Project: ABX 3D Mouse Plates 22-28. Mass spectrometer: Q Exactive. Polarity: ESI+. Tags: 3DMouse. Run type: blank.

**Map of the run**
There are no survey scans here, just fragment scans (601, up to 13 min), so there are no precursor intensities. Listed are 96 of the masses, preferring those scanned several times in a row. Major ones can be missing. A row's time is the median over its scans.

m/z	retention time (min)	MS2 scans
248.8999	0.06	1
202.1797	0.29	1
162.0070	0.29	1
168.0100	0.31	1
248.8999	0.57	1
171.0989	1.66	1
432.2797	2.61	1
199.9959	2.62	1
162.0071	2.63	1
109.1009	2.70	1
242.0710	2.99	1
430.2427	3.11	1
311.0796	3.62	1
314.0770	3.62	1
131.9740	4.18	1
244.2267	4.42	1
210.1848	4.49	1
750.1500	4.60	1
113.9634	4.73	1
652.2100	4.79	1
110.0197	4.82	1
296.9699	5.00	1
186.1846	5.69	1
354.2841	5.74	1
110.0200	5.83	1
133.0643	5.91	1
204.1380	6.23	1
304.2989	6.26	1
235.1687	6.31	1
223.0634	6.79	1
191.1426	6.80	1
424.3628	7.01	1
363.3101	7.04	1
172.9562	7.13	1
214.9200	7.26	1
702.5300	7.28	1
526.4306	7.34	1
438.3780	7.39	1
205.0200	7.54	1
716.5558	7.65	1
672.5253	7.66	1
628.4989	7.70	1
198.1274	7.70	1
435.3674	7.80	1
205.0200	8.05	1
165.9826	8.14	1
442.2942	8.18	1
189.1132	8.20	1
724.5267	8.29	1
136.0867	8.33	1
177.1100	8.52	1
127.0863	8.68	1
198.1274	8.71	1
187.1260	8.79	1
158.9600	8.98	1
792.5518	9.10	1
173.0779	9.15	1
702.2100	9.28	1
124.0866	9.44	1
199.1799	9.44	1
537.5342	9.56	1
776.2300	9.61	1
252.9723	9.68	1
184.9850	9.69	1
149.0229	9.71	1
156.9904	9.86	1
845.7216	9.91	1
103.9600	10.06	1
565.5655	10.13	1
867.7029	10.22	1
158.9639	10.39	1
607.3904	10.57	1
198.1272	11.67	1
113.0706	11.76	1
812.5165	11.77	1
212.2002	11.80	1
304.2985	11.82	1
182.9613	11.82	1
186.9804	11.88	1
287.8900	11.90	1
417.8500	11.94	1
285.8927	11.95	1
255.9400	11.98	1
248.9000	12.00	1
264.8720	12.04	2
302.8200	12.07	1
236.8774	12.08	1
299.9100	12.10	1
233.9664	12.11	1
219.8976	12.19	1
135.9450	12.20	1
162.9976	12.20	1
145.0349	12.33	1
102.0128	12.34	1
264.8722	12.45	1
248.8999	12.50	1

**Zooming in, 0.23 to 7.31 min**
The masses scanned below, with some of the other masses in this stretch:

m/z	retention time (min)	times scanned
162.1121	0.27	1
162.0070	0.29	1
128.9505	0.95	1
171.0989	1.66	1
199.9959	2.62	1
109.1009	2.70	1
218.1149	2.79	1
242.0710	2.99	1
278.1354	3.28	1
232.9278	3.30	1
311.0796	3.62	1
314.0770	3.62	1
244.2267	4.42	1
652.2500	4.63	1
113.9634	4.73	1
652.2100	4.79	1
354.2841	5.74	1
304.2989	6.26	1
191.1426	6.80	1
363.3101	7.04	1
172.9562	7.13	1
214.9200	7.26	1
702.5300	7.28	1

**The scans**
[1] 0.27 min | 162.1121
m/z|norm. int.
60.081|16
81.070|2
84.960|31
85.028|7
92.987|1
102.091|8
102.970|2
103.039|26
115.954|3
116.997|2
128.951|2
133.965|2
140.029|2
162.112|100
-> Composition C7H16NO3+; not identified further. Class: Organonitrogen compounds.
Peaks:
  60.081: C3H10N+
  81.070: C6H9+
  85.028: C4H5O2+
  102.091: C5H12NO+
  103.039: C4H7O3+
  162.112: C7H16NO3+ precursor

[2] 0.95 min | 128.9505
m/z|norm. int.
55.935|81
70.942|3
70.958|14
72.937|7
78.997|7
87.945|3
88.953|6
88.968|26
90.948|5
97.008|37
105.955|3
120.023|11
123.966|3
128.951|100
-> Likely inorganic or metal-containing ion.

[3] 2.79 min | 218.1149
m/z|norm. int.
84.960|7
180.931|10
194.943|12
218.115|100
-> Composition C11H17NNaO2+; not identified further. This ion alone may not settle the call.

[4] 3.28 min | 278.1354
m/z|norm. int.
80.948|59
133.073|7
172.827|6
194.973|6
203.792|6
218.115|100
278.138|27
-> Best ion formula, uncertain: C13H21NNaO4+. A better scan would help confirm this.
Peaks:
  218.115: C11H17NNaO2+
  278.138: C13H21NNaO4+ precursor

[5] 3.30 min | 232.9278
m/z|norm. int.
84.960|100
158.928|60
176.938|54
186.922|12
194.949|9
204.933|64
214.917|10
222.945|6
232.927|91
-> Likely inorganic or metal-containing ion.

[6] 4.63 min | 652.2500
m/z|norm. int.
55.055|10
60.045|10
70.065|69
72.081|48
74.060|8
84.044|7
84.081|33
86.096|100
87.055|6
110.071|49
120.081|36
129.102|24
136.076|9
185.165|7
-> Fragments with one fitting formula: 120.081 C8H10N+, 110.071 C5H8N3+, 87.055 C3H7N2O+, 86.096 C5H12N+, 84.081 C5H10N+, 84.044 C4H6NO+, 74.060 C3H8NO+, 72.081 C4H10N+, 70.065 C4H8N+, 60.045 C2H6NO+, 55.055 C4H7+. Commonly read as 120.081 (phenylalanine immonium), 110.071 (histidine immonium), 86.096 (leucine or isoleucine immonium), though other structures fit.

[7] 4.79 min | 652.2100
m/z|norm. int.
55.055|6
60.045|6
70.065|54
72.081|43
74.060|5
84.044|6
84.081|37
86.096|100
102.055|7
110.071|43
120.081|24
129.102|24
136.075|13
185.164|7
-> Fragments with one fitting formula: 120.081 C8H10N+, 102.055 C4H8NO2+, 86.096 C5H12N+, 84.081 C5H10N+, 84.044 C4H6NO+, 72.081 C4H10N+, 70.065 C4H8N+, 60.045 C2H6NO+, 55.055 C4H7+. Commonly read as 120.081 (phenylalanine immonium), 86.096 (leucine or isoleucine immonium), 84.081 (lysine or pipecolate immonium), though other structures fit.

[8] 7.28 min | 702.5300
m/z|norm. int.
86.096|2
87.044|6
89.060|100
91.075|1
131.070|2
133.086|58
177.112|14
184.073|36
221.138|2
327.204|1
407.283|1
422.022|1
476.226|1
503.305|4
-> Fragments with one fitting formula: 89.060 C4H9O2+, 87.044 C4H7O2+. Commonly read as 89.060 (polyethylene glycol unit), though other structures fit.

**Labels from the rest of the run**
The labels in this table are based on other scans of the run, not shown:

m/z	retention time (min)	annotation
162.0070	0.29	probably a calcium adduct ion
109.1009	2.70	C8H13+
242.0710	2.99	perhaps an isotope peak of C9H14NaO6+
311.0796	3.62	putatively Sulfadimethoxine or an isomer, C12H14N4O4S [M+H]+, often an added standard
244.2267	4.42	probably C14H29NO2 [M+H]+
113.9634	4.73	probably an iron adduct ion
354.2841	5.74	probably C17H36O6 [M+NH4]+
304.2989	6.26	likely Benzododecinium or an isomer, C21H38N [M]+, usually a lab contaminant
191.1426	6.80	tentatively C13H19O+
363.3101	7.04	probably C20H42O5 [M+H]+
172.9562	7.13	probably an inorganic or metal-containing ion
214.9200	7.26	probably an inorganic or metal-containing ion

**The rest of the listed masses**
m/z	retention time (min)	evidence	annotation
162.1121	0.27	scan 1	C7H16NO3+
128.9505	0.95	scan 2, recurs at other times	probably an inorganic or metal-containing ion (perhaps background, or a peak's tail)
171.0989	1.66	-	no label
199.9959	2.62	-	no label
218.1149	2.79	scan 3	probably C11H17NNaO2+
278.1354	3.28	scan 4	tentatively C13H21NNaO4+
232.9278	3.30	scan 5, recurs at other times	probably an inorganic or metal-containing ion (perhaps background, or a peak's tail)
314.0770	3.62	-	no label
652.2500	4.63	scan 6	no label
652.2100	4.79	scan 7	no label
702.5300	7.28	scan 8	no label